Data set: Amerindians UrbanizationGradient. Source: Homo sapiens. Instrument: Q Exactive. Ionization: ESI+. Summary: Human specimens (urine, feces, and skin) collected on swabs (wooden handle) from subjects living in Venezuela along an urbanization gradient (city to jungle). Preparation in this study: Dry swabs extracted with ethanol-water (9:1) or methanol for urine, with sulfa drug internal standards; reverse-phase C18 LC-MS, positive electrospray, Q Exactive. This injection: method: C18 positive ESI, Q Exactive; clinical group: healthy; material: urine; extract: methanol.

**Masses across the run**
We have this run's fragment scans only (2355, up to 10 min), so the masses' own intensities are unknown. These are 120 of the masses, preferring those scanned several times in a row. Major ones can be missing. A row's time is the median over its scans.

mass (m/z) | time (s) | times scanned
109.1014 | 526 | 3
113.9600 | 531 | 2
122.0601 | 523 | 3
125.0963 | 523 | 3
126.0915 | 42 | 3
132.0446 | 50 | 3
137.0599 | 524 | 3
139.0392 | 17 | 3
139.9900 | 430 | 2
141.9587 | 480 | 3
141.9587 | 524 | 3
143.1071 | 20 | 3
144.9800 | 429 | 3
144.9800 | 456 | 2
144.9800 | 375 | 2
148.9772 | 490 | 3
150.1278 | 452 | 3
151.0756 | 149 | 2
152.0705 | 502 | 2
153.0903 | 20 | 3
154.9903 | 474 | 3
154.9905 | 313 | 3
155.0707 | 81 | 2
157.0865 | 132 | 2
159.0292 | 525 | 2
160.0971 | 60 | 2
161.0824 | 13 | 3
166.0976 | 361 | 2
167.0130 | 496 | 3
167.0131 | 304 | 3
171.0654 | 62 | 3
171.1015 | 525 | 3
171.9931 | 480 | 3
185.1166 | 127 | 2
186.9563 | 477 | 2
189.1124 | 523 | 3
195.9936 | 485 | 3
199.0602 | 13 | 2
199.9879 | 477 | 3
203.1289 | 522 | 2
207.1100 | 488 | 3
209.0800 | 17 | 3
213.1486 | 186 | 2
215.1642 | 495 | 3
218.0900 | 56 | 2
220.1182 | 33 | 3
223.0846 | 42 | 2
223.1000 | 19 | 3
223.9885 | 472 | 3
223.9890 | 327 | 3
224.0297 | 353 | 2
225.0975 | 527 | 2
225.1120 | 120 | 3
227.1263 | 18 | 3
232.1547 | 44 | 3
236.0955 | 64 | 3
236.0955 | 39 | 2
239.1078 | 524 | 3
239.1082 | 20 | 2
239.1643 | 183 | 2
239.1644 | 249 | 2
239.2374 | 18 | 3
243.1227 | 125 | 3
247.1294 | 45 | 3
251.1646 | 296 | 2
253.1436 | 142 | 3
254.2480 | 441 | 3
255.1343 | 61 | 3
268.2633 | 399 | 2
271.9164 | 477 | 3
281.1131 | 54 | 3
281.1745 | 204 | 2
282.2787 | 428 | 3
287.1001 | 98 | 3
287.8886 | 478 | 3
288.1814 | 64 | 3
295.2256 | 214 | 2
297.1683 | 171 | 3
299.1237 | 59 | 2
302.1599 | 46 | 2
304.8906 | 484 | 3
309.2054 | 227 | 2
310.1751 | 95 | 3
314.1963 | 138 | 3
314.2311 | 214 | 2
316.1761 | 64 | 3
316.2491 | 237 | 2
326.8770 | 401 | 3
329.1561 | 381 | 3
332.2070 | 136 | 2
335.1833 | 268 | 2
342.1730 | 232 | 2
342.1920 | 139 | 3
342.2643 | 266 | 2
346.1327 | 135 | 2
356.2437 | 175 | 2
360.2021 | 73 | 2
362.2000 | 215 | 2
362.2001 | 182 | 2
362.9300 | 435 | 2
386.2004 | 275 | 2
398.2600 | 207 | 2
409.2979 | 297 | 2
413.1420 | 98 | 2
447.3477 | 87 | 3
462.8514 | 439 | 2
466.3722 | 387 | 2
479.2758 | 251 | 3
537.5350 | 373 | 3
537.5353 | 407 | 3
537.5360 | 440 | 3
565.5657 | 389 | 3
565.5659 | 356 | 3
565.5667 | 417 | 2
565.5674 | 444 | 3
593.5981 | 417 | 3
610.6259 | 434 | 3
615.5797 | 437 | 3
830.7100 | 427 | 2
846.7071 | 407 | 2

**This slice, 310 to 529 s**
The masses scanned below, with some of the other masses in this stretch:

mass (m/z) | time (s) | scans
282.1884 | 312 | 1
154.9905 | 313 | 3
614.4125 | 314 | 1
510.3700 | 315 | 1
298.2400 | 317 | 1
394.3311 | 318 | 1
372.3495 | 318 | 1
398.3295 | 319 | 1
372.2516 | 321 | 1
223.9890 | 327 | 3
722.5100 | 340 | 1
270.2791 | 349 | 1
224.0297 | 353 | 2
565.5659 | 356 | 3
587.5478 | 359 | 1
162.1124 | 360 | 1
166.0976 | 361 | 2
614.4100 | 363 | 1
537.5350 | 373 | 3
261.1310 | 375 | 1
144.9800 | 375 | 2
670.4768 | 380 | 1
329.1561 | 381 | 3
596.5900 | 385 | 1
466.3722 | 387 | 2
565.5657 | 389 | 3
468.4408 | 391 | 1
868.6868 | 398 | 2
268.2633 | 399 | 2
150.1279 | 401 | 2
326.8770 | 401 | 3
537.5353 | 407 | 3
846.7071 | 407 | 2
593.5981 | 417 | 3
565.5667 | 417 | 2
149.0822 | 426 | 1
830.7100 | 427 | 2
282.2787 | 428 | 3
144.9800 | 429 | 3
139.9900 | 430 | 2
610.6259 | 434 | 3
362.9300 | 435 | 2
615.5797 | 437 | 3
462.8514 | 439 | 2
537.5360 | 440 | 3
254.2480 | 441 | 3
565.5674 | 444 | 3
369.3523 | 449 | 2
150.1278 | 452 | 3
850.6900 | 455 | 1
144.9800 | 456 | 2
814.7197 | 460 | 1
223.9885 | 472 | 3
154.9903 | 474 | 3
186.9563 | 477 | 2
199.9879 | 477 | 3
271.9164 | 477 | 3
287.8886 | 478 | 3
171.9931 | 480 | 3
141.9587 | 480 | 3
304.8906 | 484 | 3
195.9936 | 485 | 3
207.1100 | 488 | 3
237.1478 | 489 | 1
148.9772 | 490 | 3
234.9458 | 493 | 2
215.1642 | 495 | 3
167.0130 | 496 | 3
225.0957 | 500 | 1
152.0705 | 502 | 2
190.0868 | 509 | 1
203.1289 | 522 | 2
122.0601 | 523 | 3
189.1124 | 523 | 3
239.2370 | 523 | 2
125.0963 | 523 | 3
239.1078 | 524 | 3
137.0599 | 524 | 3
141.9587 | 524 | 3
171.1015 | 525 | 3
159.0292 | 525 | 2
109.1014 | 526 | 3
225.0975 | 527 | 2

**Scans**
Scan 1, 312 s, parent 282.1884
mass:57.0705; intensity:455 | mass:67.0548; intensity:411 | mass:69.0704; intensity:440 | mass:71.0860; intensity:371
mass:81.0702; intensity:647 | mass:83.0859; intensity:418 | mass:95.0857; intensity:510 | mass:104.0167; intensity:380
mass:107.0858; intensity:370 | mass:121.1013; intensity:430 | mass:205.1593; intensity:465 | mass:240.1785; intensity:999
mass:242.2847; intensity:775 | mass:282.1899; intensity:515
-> Neutral losses: C2H2O to 240.1785. Fragments with one fitting formula: 121.1013 C9H13+, 107.0858 C8H11+, 95.0857 C7H11+, 83.0859 C6H11+, 81.0702 C6H9+, 71.0860 C5H11+, 69.0704 C5H9+, 67.0548 C5H7+, 57.0705 C4H9+. Formula: undetermined. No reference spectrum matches.

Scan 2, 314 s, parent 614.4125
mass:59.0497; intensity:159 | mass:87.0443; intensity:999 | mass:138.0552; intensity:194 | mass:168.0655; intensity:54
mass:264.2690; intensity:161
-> Ion formula probably C29H60NO12+. Estimated probability 0.52.
Peaks:
264.2690 C18H34N+
168.0655 C8H10NO3+
87.0443 C4H7O2+
59.0497 C3H7O+

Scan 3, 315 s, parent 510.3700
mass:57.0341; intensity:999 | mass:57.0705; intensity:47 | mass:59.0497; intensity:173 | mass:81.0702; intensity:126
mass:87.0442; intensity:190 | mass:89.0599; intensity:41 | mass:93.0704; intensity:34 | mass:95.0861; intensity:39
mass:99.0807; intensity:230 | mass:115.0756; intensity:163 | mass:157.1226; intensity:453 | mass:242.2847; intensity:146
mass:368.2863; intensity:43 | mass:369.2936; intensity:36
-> Tentatively CC(C)CCCC(C)C1CCC2C3CC=C4CC(OP(=O)(O)OCCN)CCC4(C)C3CCC12C or a related isomer (C29H52NO4P, [M+H]+). A better scan would help confirm this. Estimated probability 0.70.
Peaks:
242.2847 C16H36N+
99.0807 C6H11O+
81.0702 C6H9+
59.0497 C3H7O+
57.0705 C4H9+
57.0341 C3H5O+
Chance of each structure for C29H52NO4P [M+H]+:
CC(C)CCCC(C)C1CCC2C3CC=C4CC(OP(=O)(O)OCCN)CCC4(C)C3CCC12C, p=0.29
something else, p=0.71

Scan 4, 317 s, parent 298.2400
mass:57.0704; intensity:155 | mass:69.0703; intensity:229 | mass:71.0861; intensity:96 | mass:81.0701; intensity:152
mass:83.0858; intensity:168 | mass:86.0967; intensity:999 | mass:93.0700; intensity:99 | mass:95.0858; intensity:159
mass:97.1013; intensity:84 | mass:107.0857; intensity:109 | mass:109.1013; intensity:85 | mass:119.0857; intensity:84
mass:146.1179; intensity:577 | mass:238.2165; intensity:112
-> C17H32NO3+; most likely C17H31NO3 as [M+H]+. No structure assigned. Estimated probability 0.72.
Peaks:
238.2165 C15H28NO+ (loss of C2H4O2)
146.1179 C7H16NO2+ (loss of C10H16O)
119.0857 C9H11+
109.1013 C8H13+ (loss of C9H19NO3)
107.0857 C8H11+ (loss of C9H21NO3)
97.1013 C7H13+
95.0858 C7H11+
93.0700 C7H9+
86.0967 C5H12N+
83.0858 C6H11+
81.0701 C6H9+
71.0861 C5H11+
69.0703 C5H9+
57.0704 C4H9+

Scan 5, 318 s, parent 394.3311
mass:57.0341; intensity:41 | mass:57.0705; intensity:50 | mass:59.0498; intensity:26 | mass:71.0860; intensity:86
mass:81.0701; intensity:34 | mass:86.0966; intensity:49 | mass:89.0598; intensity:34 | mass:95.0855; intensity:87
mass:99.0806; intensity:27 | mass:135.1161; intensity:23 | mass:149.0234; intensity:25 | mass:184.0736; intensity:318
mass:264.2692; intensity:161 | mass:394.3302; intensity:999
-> Fragments with one fitting formula: 99.0806 C6H11O+, 95.0855 C7H11+, 89.0598 C4H9O2+, 86.0966 C5H12N+, 81.0701 C6H9+, 71.0860 C5H11+, 59.0498 C3H7O+, 57.0705 C4H9+, 57.0341 C3H5O+. Formula: undetermined. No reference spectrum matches.

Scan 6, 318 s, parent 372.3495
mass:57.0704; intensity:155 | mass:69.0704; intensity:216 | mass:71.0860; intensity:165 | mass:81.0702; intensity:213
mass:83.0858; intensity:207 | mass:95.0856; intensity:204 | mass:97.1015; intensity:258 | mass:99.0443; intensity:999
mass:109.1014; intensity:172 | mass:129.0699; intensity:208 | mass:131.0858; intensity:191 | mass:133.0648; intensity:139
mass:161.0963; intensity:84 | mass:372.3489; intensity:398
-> Ion formula probably C22H46NO3+. Estimated probability 0.73.
Peaks:
372.3489 precursor
131.0858 C10H11+
109.1014 C8H13+
99.0443 C5H7O2+
97.1015 C7H13+
95.0856 C7H11+
83.0858 C6H11+
81.0702 C6H9+
71.0860 C5H11+
69.0704 C5H9+
57.0704 C4H9+

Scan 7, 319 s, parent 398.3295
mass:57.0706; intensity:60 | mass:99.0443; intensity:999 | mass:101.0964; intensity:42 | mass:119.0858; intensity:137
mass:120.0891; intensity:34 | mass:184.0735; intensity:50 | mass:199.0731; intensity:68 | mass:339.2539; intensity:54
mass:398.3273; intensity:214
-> Ion formula probably C23H44NO4+. Estimated probability 0.71.
Peaks:
398.3273 precursor
339.2539 C20H35O4+ (loss of C3H9N)
119.0858 C9H11+
101.0964 C6H13O+
99.0443 C5H7O2+
57.0706 C4H9+

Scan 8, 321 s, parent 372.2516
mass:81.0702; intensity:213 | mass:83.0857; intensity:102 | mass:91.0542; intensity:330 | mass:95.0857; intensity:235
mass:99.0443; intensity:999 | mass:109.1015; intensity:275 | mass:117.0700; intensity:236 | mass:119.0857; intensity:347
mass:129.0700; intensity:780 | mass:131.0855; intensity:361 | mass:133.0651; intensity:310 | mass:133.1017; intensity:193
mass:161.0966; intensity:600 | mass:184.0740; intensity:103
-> C23H34NO3+; most likely C23H30O3 as [M+NH4]+. No structure assigned. A better scan would help confirm this. Estimated probability 0.72.
Peaks:
161.0966 C11H13O+
133.1017 C10H13+
133.0651 C9H9O+
131.0855 C10H11+
129.0700 C10H9+
119.0857 C9H11+
117.0700 C9H9+
109.1015 C8H13+
99.0443 C5H7O2+
95.0857 C7H11+
91.0542 C7H7+
83.0857 C6H11+
81.0702 C6H9+

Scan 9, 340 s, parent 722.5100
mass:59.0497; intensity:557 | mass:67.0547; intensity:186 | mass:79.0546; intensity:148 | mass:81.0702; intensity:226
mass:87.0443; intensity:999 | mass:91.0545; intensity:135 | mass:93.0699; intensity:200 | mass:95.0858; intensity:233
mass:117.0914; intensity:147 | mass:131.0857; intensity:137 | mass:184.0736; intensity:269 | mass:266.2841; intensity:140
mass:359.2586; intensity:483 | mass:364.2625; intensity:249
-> Ion formula probably C41H73NO7P+. Estimated probability 0.69.
Peaks:
359.2586 C23H35O3+
266.2841 C18H36N+
184.0736 C5H15NO4P+
131.0857 C10H11+
117.0914 C6H13O2+
95.0858 C7H11+
93.0699 C7H9+
91.0545 C7H7+
87.0443 C4H7O2+
81.0702 C6H9+
79.0546 C6H7+
67.0547 C5H7+
59.0497 C3H7O+

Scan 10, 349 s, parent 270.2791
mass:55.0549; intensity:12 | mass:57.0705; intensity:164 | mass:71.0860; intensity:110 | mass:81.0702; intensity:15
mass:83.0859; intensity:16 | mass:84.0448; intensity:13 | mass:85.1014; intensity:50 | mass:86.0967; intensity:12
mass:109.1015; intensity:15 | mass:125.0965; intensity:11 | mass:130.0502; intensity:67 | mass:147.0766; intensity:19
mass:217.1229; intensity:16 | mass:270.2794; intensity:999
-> Ion formula probably C17H36NO+. Estimated probability 0.78.
Peaks:
270.2794 precursor
125.0965 C8H13O+
109.1015 C8H13+
86.0967 C5H12N+ (loss of C12H24O)
85.1014 C6H13+ (loss of C11H23NO)
83.0859 C6H11+ (loss of C11H25NO)
81.0702 C6H9+
71.0860 C5H11+ (loss of C12H25NO)
57.0705 C4H9+
55.0549 C4H7+

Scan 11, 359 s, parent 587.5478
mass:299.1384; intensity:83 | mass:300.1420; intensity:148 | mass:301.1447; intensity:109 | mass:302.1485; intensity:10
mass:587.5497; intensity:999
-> Composition C36H72N2NaO2+; not identified further. Another ion of the same compound would help confirm this.

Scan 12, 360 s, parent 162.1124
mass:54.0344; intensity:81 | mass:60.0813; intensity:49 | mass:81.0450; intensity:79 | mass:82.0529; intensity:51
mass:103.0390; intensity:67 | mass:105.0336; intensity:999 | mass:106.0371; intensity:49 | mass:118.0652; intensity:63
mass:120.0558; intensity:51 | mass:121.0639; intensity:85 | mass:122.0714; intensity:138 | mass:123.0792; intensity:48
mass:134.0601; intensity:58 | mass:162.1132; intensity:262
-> Composition C7H16NO3+; not identified further. Much of the strong signal is not assigned to this ion.

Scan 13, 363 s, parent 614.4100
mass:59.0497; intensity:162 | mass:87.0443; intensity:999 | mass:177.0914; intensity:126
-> Ion formula probably C29H60NO12+. Estimated probability 0.52.
Peaks:
177.0914 C11H13O2+
87.0443 C4H7O2+
59.0497 C3H7O+

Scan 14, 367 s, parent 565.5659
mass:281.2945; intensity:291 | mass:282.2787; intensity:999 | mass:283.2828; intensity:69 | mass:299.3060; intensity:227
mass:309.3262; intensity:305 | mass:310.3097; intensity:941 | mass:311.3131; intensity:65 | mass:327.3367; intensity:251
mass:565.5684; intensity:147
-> Likely N-[2-(hexadecanoylamino)ethyl]octadecanamide, CCCCCCCCCCCCCCCCCC(=O)NCCNC(=O)CCCCCCCCCCCCCCC or a close isomer (C36H72N2O2, [M+H]+). Estimated probability 0.73.
Peaks:
565.5684 precursor
327.3367 C20H43N2O+
310.3097 C20H40NO+
309.3262 C20H41N2+
299.3060 C18H39N2O+
282.2787 C18H36NO+
281.2945 C18H37N2+

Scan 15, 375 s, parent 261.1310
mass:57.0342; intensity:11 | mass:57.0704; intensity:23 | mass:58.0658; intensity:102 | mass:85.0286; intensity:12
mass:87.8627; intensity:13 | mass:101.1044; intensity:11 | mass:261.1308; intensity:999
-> Composition C10H22NaO6+; not identified further. Another ion of the same compound would help confirm this.

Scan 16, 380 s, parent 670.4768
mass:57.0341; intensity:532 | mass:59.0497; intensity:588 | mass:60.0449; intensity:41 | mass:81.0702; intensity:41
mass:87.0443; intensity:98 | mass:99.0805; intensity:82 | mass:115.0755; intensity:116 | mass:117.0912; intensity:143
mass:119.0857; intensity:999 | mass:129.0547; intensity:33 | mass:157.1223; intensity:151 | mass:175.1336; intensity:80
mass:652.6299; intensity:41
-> Fragments with one fitting formula: 119.0857 C9H11+, 117.0912 C6H13O2+, 87.0443 C4H7O2+, 59.0497 C3H7O+, 57.0341 C3H5O+. Formula: undetermined. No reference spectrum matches.

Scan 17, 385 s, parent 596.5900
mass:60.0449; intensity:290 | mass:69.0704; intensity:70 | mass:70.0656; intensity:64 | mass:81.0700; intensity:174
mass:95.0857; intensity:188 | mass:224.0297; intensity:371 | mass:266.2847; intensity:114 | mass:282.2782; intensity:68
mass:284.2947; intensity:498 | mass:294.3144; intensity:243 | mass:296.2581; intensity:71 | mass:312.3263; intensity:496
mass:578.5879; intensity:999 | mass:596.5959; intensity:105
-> Fragments with one fitting formula: 95.0857 C7H11+, 81.0700 C6H9+, 70.0656 C4H8N+, 69.0704 C5H9+, 60.0449 C2H6NO+. Formula: undetermined. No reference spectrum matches.

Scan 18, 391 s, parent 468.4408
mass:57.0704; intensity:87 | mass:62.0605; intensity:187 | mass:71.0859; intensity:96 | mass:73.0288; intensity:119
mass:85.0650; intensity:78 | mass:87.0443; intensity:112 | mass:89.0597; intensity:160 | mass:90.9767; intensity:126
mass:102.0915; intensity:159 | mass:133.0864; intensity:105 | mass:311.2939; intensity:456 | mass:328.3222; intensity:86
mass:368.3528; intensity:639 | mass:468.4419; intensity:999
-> C29H58NO3+; most likely C29H57NO3 as [M+H]+. No structure assigned. Estimated probability 0.73.
Peaks:
468.4419 precursor
368.3528 C23H46NO2+ (loss of C6H12O)
328.3222 C20H42NO2+ (loss of C9H16O)
311.2939 C20H39O2+ (loss of C9H19NO)
102.0915 C5H12NO+
87.0443 C4H7O2+
85.0650 C5H9O+
73.0288 C3H5O2+
71.0859 C5H11+
62.0605 C2H8NO+
57.0704 C4H9+
Chance of each structure for C29H57NO3 [M+H]+:
CCCCCCCCCCCCCCCCCC(=O)OCCN1C(C)(C)CC(O)CC1(C)C, p=0.29
something else, p=0.71

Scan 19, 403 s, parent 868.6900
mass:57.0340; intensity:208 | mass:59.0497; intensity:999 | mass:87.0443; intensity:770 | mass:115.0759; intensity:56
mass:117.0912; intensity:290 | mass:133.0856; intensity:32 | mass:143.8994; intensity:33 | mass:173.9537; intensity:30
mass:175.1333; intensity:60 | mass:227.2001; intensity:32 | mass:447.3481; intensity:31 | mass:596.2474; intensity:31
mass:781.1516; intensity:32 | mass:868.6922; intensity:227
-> Probably HexCer 42:0;O4, C48H95NO10, as [M+Na]+. Another ion of the same compound would help confirm this. Estimated probability 0.74.
Peaks:
868.6922 precursor
175.1333 C9H19O3+
117.0912 C6H13O2+
115.0759 C6H11O2+
87.0443 C4H7O2+
59.0497 C3H7O+
57.0340 C3H5O+

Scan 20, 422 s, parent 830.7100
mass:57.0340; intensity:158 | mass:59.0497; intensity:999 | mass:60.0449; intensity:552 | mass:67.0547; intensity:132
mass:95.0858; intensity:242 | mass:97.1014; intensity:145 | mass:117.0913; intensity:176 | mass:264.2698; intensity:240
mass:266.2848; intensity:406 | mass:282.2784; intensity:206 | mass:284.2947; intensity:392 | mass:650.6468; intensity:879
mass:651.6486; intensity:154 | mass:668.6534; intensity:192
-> A weak lead: HexCer 42:0;O3, C48H95NO9, [M+H]+. Estimated probability 0.52.
Peaks:
668.6534 C42H86NO4+ (loss of C6H10O5)
650.6468 C42H84NO3+ (loss of C6H12O6)
284.2947 C18H38NO+
282.2784 C18H36NO+
266.2848 C18H36N+
264.2698 C18H34N+
117.0913 C6H13O2+
97.1014 C7H13+
95.0858 C7H11+
67.0547 C5H7+
60.0449 C2H6NO+
59.0497 C3H7O+
57.0340 C3H5O+

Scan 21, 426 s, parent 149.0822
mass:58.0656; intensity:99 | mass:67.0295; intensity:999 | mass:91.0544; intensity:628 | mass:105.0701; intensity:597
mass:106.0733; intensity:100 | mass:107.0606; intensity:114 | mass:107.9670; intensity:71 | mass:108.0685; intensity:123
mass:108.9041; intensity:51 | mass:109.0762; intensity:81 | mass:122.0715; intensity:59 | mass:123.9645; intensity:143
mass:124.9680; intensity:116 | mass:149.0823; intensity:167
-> C7H9N4+; most likely C7H8N4 as [M+H]+. No structure assigned.

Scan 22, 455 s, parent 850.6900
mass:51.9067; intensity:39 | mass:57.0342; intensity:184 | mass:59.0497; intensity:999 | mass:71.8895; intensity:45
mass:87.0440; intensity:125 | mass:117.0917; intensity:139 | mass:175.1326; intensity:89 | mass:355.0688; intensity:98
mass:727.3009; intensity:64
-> Fragments with one fitting formula: 117.0917 C6H13O2+, 87.0440 C4H7O2+, 59.0497 C3H7O+, 57.0342 C3H5O+. Formula: undetermined. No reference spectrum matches.

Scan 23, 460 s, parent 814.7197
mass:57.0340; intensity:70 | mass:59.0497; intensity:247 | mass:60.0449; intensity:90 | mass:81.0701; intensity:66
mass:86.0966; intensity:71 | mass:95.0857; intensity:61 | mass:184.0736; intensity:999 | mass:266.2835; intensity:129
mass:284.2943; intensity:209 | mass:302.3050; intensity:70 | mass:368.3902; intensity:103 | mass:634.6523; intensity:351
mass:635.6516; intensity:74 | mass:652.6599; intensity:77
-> Fragments with one fitting formula: 95.0857 C7H11+, 86.0966 C5H12N+, 81.0701 C6H9+, 60.0449 C2H6NO+, 59.0497 C3H7O+, 57.0340 C3H5O+. Formula: undetermined. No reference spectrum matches.

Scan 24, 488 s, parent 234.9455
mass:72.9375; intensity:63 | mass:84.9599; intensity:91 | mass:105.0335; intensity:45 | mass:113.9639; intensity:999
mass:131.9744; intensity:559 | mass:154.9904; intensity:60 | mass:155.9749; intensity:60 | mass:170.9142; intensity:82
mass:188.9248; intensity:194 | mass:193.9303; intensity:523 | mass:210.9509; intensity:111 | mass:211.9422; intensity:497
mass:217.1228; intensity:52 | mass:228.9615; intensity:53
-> Probably not a sample metabolite as such: iron adduct ion, FeC6H8O4Cl+. Estimated probability 0.53.

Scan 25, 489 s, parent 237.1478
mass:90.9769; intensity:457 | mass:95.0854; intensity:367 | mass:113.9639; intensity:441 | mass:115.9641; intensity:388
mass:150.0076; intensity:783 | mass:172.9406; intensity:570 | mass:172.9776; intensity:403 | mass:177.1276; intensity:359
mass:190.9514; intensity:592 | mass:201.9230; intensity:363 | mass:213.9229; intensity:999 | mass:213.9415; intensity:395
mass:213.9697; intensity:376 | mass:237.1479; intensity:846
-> Ion formula probably C14H21O3+. Much of the strong signal is not assigned to this ion.

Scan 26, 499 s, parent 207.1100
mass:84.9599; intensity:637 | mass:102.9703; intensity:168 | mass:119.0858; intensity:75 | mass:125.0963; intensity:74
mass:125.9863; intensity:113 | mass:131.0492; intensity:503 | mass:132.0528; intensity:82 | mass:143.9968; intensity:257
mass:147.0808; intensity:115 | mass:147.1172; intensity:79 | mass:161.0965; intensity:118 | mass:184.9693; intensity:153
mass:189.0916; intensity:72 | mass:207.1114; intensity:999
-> Ion formula probably C9H16N2NaO2+. Another ion of the same compound would help confirm this. Much of the strong signal is not assigned to this ion.

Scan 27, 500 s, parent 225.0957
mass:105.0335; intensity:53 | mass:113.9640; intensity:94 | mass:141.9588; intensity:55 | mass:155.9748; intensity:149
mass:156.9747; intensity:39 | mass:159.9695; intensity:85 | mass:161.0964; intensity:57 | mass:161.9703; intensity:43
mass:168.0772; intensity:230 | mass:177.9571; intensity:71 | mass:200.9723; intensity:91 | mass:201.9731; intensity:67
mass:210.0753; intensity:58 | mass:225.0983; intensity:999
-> Formula: undetermined. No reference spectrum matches.

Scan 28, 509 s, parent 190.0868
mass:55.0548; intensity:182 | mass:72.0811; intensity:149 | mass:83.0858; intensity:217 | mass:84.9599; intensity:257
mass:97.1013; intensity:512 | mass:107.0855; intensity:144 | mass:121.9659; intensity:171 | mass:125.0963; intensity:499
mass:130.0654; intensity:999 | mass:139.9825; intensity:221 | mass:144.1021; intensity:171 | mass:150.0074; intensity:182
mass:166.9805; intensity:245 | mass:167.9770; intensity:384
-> Likely Indole-3-propionic acid, O=C(O)CCc1c[nH]c2ccccc12 or a close isomer (C11H11NO2, [M+H]+). Much of the strong signal is not assigned to this ion.

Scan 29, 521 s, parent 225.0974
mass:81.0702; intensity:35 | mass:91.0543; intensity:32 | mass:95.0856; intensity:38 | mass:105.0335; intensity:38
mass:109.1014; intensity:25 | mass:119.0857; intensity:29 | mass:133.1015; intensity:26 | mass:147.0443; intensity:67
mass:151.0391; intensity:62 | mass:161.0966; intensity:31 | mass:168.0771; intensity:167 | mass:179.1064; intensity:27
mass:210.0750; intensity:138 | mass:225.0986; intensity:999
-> Formula: undetermined. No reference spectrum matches.

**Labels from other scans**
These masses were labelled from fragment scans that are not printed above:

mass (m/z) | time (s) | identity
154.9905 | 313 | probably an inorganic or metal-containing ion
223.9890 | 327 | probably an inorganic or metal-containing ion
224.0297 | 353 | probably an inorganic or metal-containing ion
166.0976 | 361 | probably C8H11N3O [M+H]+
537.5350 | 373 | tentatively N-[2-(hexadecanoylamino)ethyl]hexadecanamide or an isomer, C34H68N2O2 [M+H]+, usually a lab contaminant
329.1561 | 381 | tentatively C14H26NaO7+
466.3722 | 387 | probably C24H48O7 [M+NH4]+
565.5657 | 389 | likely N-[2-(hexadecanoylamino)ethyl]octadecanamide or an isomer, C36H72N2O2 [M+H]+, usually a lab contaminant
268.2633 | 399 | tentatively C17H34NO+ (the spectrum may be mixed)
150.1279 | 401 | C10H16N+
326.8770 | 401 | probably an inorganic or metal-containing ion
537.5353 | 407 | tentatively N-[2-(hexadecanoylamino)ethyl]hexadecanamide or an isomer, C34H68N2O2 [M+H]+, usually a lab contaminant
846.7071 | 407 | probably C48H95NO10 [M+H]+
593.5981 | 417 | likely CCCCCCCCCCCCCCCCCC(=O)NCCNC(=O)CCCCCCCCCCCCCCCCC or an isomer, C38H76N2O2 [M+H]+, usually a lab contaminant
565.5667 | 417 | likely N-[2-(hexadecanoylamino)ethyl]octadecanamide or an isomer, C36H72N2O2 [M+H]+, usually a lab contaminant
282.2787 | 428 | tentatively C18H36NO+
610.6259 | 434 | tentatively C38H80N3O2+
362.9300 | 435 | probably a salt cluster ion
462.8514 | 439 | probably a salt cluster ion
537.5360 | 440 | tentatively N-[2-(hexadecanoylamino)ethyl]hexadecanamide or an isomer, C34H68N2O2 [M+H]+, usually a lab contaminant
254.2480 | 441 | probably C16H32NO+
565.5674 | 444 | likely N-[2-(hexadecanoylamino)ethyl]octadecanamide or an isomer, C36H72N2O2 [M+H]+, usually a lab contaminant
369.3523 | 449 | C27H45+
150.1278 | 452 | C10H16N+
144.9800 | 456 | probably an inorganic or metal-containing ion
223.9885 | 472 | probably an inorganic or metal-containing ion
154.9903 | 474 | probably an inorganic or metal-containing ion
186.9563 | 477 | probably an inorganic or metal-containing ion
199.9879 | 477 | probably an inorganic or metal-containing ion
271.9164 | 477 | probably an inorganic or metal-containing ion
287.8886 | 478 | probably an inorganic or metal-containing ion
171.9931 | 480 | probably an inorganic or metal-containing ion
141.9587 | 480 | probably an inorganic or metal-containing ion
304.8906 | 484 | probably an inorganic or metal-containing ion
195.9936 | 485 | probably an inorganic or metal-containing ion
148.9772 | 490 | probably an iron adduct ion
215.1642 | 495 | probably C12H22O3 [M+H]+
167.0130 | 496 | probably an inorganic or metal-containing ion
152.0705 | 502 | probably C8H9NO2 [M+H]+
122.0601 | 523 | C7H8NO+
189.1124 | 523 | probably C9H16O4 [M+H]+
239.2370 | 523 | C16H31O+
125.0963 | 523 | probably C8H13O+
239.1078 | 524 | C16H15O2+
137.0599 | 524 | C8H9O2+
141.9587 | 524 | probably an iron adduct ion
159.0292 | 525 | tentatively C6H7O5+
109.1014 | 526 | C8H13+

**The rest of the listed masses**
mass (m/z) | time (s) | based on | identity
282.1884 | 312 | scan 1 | no label
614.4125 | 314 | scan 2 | tentatively C29H60NO12+
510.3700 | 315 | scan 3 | tentatively CC(C)CCCC(C)C1CCC2C3CC=C4CC(OP(=O)(O)OCCN)CCC4(C)C3CCC12C or an isomer, C29H52NO4P [M+H]+
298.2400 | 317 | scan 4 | probably C17H31NO3 [M+H]+
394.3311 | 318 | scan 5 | no label
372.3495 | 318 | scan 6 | tentatively C22H46NO3+
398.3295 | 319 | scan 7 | tentatively C23H44NO4+
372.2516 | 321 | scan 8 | probably C23H30O3 [M+NH4]+
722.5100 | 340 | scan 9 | tentatively C41H73NO7P+
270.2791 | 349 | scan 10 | tentatively C17H36NO+
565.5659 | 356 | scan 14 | likely N-[2-(hexadecanoylamino)ethyl]octadecanamide or an isomer, C36H72N2O2 [M+H]+, usually a lab contaminant
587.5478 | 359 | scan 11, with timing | probably [M+Na]+ of the molecule that gives 565.5659 (likely N-[2-(hexadecanoylamino)ethyl]octadecanamide or an isomer), usually a lab contaminant
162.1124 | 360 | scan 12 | probably C7H16NO3+ (the spectrum may be mixed)
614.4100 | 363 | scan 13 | tentatively C29H60NO12+
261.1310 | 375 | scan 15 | probably C10H22NaO6+
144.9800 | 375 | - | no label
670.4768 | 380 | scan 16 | no label
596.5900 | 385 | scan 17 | no label
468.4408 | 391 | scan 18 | probably C29H57NO3 [M+H]+
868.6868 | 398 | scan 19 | likely HexCer 42:0;O4, C48H95NO10 [M+Na]+
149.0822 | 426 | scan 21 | probably C7H8N4 [M+H]+
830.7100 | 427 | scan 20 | tentatively HexCer 42:0;O3, C48H95NO9 [M+H]+
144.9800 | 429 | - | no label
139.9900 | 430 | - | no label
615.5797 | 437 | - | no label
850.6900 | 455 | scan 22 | no label
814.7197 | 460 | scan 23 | no label
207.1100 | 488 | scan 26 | tentatively C9H16N2NaO2+ (the spectrum may be mixed)
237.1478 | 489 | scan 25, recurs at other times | tentatively C14H21O3+ (the spectrum may be mixed) (perhaps background, or a peak's tail)
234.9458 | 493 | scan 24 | probably an iron adduct ion
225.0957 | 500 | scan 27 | no label
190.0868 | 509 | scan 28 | likely Indole-3-propionic acid or an isomer, C11H11NO2 [M+H]+ (the spectrum may be mixed)
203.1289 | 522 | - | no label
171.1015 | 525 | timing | probably [M+H-H2O]+ of the molecule that gives 189.1124 (C9H16O4)
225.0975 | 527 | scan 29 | no label

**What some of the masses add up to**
- At 356 s, 2 masses probably come from one molecule, likely N-[2-(hexadecanoylamino)ethyl]octadecanamide or an isomer (C36H72N2O2), usually a lab contaminant: 565.5659 [M+H]+ and 587.5478 [M+Na]+.
- At 523 s, 2 masses probably come from one molecule, C9H16O4: 189.1124 [M+H]+ and 171.1015 [M+H-H2O]+.